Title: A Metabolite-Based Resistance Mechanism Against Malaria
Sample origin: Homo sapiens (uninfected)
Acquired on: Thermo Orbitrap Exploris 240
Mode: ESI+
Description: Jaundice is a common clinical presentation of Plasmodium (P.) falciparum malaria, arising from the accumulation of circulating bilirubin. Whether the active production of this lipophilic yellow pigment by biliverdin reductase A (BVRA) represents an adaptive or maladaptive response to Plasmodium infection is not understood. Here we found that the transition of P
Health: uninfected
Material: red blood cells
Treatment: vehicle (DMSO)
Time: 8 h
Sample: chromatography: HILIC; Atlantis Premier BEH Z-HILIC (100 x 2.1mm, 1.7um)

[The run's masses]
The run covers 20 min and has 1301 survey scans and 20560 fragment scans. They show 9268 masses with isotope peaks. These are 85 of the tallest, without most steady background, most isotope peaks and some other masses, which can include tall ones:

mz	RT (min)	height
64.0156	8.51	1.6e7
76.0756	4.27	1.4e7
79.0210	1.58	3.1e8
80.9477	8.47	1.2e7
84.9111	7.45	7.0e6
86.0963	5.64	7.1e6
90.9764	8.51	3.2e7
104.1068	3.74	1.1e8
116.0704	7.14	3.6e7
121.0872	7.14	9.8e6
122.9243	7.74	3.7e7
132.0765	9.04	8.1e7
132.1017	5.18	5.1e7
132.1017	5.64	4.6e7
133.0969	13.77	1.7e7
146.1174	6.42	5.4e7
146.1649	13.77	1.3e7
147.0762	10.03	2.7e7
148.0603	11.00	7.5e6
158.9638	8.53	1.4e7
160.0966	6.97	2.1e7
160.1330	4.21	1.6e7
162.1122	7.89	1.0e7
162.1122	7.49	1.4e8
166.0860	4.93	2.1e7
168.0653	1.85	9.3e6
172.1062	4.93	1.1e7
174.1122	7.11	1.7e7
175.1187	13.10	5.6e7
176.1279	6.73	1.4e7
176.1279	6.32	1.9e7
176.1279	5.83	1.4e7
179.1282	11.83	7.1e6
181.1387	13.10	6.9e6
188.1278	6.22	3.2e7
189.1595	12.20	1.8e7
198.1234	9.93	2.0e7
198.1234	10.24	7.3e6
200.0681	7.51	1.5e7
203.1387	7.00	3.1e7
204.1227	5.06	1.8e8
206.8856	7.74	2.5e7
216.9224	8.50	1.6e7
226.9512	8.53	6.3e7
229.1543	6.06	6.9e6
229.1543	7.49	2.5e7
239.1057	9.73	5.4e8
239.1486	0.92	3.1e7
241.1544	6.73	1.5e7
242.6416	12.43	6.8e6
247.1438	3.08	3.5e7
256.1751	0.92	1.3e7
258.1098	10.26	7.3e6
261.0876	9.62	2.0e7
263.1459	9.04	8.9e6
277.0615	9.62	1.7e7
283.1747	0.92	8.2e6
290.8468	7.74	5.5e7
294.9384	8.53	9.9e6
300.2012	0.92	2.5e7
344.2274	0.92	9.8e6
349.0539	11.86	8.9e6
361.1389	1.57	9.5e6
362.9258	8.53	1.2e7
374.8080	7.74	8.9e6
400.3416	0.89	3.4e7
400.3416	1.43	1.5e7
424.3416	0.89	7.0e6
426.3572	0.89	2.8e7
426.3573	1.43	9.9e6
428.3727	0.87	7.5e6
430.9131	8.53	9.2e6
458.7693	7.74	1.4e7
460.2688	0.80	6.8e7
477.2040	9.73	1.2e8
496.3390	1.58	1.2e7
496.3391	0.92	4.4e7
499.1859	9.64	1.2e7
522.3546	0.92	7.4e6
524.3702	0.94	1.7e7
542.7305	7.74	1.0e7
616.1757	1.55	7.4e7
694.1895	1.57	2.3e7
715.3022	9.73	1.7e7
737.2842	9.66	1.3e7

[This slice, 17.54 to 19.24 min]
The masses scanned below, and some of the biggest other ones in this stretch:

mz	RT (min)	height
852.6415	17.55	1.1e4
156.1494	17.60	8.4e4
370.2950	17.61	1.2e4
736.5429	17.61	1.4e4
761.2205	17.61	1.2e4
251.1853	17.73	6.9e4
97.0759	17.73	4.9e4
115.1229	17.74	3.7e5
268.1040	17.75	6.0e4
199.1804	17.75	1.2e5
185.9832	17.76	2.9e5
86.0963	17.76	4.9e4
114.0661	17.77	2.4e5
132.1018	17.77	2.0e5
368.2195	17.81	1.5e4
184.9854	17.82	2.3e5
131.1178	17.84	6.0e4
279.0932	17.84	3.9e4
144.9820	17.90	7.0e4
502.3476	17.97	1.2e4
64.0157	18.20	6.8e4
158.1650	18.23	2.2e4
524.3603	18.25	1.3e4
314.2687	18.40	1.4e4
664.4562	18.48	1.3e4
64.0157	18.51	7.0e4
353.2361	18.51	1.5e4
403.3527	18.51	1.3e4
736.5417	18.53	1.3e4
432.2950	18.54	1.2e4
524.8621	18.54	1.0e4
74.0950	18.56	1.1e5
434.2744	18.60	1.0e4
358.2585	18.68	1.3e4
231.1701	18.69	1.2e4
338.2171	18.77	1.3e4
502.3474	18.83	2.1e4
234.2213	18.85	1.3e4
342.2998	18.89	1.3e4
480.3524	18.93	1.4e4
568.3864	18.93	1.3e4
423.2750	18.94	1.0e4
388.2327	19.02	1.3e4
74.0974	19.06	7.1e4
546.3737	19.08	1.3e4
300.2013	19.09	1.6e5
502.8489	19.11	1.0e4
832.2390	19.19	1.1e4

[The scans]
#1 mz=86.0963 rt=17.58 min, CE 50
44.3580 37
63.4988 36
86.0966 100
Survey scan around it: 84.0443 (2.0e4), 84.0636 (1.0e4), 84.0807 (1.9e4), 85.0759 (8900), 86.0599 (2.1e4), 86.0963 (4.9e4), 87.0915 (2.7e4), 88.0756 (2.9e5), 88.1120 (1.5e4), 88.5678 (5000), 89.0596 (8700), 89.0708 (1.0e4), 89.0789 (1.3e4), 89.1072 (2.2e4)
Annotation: Ion formula C5H12N+; adduct and structure open. This scan alone may not settle the call.

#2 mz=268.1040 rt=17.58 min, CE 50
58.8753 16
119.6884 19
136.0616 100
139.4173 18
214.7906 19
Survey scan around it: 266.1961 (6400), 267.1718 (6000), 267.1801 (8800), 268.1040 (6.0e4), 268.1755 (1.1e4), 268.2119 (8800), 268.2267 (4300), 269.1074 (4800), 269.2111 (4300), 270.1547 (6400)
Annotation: Best ion formula, uncertain: C10H14N5O4+. This scan alone may not settle the call.
Peak assignments:
136.0616: C5H6N5+ (loss of C5H8O4)
Structure candidates for C10H13N5O4 [M+H]+, most likely first:
12% 2-(hydroxymethyl)-5-(2-imino-1H-purin-9-yl)oxolane-3,4-diol, N=c1nc2c(c[nH]1)ncn2C1OC(CO)C(O)C1O
4% Adenosine, Nc1ncnc2c1ncn2C1OC(CO)C(O)C1O
3% 2-(6-aminopurin-9-yl)oxane-3,4,5-triol, Nc1ncnc2c1ncn2C1OCC(O)C(O)C1O
81% other

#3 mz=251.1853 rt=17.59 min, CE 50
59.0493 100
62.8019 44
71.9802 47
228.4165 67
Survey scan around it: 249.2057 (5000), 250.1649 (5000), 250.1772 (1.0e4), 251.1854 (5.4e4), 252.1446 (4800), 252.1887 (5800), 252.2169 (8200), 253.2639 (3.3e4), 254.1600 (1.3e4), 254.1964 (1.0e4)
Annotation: Best ion formula, uncertain: C12H27O5+. This scan alone may not settle the call. Some main peaks are unassigned, so the spectrum may be mixed.

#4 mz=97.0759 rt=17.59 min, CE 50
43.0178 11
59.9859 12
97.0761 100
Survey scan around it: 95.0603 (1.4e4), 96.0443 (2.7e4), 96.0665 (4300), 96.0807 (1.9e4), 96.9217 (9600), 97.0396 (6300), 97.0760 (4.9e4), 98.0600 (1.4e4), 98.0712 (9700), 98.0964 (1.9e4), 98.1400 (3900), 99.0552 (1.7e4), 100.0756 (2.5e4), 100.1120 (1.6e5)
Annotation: Best ion formula, uncertain: C5H9N2+. May be an in-source fragment.

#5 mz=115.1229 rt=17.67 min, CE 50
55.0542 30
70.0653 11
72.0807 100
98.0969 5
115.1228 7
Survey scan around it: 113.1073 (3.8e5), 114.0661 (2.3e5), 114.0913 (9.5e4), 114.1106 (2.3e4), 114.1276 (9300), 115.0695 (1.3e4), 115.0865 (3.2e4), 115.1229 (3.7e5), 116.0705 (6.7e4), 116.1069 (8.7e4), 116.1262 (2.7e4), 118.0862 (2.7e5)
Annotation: C6H15N2+; most likely C6H14N2 as [M+H]+. No structure assigned.
Peak assignments:
115.1228: C6H15N2+ (precursor)
98.0969: C6H12N+ (loss of NH3)
72.0807: C4H10N+ (loss of C2H5N)
70.0653: C4H8N+ (loss of C2H7N)
55.0542: C4H7+ (loss of C2H8N2)
Structure candidates for C6H14N2 [M+H]+, most likely first:
5% 2,4,5-trimethylimidazolidine, CC1NC(C)C(C)N1
4% 2-methyl-1,3-diazepane, CC1NCCCCN1
4% N'-ethenylbutane-1,4-diamine, C=CNCCCCN
3% 2-(aziridin-1-yl)-2-methylpropan-1-amine, CC(C)(CN)N1CC1
84% other

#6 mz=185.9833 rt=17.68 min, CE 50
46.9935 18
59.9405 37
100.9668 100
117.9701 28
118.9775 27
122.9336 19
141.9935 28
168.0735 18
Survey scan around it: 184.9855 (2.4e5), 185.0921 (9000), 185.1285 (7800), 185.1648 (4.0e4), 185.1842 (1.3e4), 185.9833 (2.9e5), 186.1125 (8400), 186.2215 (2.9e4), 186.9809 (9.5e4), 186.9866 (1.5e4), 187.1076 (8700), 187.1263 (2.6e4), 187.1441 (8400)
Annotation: Reads as inorganic or metal-containing ion.

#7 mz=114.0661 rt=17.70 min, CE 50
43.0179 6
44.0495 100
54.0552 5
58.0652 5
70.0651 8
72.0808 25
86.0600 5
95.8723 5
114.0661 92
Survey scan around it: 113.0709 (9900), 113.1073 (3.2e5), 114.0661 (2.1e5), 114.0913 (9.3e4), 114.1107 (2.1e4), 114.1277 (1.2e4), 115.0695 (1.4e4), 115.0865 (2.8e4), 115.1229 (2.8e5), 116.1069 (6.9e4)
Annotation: [M+H]+ of C4H7N3O, probably Creatinine, CN1CC(=O)NC1=N. Class: Carboxylic acids and derivatives.
Peak assignments:
114.0661: C4H8N3O+ (precursor)
58.0652: C3H8N+ (loss of CN2O)
44.0495: C2H6N+ (loss of C2H2N2O)
43.0179: C2H3O+ (loss of C2H5N3)
Structure candidates for C4H7N3O [M+H]+, most likely first:
87% Creatinine, CN1CC(=O)NC1=N
13% other

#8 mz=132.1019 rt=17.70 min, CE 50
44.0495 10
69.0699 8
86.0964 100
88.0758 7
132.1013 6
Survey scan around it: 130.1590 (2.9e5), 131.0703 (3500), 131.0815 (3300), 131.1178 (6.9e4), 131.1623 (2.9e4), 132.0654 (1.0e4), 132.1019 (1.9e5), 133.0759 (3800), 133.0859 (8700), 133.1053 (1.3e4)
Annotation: Likely Leucine, CC(C)CC(N)C(=O)O or a close isomer (C6H13NO2, [M+H]+). Class: Carboxylic acids and derivatives.
Peak assignments:
132.1013: C6H14NO2+ (precursor)
88.0758: C4H10NO+ (loss of C2H4O)
86.0964: C5H12N+ (loss of CH2O2)
69.0699: C5H9+ (loss of CH5NO2)
44.0495: C2H6N+ (loss of C4H8O2)

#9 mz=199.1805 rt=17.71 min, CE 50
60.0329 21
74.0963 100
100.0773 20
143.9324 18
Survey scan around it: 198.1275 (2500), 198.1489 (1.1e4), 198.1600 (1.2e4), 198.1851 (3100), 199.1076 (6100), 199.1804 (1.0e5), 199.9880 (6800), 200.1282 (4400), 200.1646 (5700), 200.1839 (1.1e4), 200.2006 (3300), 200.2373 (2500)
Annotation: Best ion formula, uncertain: C11H23N2O+.
Peak assignments:
74.0963: C4H12N+ (loss of C7H11NO)
Structure candidates for C11H22N2O [M+H]+, most likely first:
37% 3-cyclohexyl-1,1-diethylurea, CCN(CC)C(=O)NC1CCCCC1
63% other

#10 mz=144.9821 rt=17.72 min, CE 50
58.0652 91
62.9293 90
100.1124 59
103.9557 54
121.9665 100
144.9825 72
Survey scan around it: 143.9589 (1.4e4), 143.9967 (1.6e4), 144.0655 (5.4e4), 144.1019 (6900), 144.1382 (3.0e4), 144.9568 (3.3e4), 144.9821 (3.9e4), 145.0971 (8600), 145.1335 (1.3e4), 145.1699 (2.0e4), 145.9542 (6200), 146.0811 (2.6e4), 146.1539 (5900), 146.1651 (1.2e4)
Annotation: Reads as inorganic or metal-containing ion. The spectrum may be mixed.

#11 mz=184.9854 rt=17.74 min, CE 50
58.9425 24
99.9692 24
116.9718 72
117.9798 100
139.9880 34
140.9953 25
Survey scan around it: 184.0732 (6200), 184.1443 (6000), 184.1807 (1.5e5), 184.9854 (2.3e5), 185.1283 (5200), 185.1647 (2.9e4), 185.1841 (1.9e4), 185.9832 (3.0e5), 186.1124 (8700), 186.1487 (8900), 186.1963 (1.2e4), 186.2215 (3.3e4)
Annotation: Reads as inorganic or metal-containing ion.

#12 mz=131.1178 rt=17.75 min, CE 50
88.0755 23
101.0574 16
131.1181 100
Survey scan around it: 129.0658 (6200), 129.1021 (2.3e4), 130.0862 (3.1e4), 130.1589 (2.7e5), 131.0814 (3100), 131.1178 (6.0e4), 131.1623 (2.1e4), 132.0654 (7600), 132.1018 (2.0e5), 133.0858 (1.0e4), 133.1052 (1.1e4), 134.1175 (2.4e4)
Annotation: C6H15N2O+; most likely C6H14N2O as [M+H]+. No structure assigned. This scan alone may not settle the call.
Peak assignments:
131.1181: C6H15N2O+ (precursor)
88.0755: C4H10NO+ (loss of C2H5N)
Structure candidates for C6H14N2O [M+H]+, most likely first:
23% 1-Piperazineethanol, OCCN1CCNCC1
77% other

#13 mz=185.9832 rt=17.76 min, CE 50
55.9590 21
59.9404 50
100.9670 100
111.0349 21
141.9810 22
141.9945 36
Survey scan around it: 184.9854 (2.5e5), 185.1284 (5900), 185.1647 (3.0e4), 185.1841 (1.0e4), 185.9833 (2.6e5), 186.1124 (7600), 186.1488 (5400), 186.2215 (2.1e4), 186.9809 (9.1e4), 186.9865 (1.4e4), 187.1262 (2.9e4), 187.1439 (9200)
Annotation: Reads as inorganic or metal-containing ion. This scan alone may not settle the call.

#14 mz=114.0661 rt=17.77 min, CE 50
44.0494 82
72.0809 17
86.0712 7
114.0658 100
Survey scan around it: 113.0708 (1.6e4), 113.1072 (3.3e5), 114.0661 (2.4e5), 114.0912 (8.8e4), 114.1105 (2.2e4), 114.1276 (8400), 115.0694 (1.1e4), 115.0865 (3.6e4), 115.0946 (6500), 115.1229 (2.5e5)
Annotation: [M+H]+ of C4H7N3O, probably Creatinine, CN1CC(=O)NC1=N. Class: Carboxylic acids and derivatives.
Peak assignments:
114.0658: C4H8N3O+ (precursor)
86.0712: C3H8N3+ (loss of CO)
44.0494: C2H6N+ (loss of C2H2N2O)
Structure candidates for C4H7N3O [M+H]+, most likely first:
87% Creatinine, CN1CC(=O)NC1=N
13% other

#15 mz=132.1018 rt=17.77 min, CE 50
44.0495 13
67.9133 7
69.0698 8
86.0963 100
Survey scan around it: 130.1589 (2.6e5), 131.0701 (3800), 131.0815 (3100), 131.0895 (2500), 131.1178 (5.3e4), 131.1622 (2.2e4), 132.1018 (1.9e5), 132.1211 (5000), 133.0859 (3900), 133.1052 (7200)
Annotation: Likely Leucine, CC(C)CC(N)C(=O)O or a close isomer (C6H13NO2, [M+H]+). Class: Carboxylic acids and derivatives.
Peak assignments:
86.0963: C5H12N+ (loss of CH2O2)
69.0698: C5H9+ (loss of CH5NO2)
44.0495: C2H6N+ (loss of C4H8O2)

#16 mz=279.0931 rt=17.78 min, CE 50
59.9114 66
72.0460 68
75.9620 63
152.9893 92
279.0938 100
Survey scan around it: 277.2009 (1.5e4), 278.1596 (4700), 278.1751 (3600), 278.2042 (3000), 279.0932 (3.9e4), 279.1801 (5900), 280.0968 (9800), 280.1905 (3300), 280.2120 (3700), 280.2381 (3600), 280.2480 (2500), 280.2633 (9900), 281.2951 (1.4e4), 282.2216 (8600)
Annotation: Best ion formula, uncertain: C18H16OP+. This scan alone may not settle the call. Some main peaks are unassigned, so the spectrum may be mixed.

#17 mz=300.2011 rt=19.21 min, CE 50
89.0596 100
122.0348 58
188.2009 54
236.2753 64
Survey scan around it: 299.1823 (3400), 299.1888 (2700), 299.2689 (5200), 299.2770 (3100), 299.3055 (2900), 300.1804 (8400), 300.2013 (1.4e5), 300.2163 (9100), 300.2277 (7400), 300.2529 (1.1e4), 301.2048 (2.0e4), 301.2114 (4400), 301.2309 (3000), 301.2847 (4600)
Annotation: Ion formula C12H30NO7+; adduct and structure open. Another ion of the same compound would help confirm this.
Peak assignments:
188.2009: C11H26NO+ (loss of CH4O6)
89.0596: C4H9O2+

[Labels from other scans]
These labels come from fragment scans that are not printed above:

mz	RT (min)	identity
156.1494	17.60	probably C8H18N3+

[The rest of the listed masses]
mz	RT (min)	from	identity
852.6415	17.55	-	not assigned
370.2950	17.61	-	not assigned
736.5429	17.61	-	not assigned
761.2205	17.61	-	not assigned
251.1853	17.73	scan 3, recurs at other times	tentatively C12H27O5+ (the spectrum may be mixed) (perhaps background, or a peak's tail)
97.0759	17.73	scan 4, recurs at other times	tentatively C5H9N2+ (perhaps background, or a peak's tail)
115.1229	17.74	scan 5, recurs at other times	probably C6H14N2 [M+H]+ (perhaps background, or a peak's tail)
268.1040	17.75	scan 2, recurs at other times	tentatively C10H14N5O4+ (perhaps background, or a peak's tail)
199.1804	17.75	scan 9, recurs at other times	tentatively C11H23N2O+ (perhaps background, or a peak's tail)
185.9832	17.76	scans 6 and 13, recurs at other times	probably an inorganic or metal-containing ion (perhaps background, or a peak's tail)
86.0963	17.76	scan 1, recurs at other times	probably C5H12N+ (perhaps background, or a peak's tail)
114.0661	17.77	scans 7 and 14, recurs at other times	likely Creatinine, C4H7N3O [M+H]+ (perhaps background, or a peak's tail)
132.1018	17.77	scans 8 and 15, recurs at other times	likely Leucine or an isomer, C6H13NO2 [M+H]+ (perhaps background, or a peak's tail)
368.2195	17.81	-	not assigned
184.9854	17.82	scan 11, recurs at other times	probably an inorganic or metal-containing ion (perhaps background, or a peak's tail)
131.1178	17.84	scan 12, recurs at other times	probably C6H14N2O [M+H]+ (perhaps background, or a peak's tail)
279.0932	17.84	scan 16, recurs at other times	tentatively C18H16OP+ (the spectrum may be mixed) (perhaps background, or a peak's tail)
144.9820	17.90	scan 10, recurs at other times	probably an inorganic or metal-containing ion (perhaps background, or a peak's tail)
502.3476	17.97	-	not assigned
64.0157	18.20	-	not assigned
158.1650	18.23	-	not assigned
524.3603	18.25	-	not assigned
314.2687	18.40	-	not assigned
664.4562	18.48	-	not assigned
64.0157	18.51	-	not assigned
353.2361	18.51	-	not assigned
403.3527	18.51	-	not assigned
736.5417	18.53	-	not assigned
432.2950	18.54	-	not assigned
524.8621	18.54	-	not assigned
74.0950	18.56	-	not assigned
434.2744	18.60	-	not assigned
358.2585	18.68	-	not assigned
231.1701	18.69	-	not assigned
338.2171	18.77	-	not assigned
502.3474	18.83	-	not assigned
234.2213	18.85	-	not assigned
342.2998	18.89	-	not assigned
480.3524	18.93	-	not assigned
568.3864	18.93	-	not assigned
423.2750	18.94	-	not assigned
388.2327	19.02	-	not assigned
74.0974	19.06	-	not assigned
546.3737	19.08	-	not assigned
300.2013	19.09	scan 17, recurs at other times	probably C12H30NO7+ (perhaps background, or a peak's tail)
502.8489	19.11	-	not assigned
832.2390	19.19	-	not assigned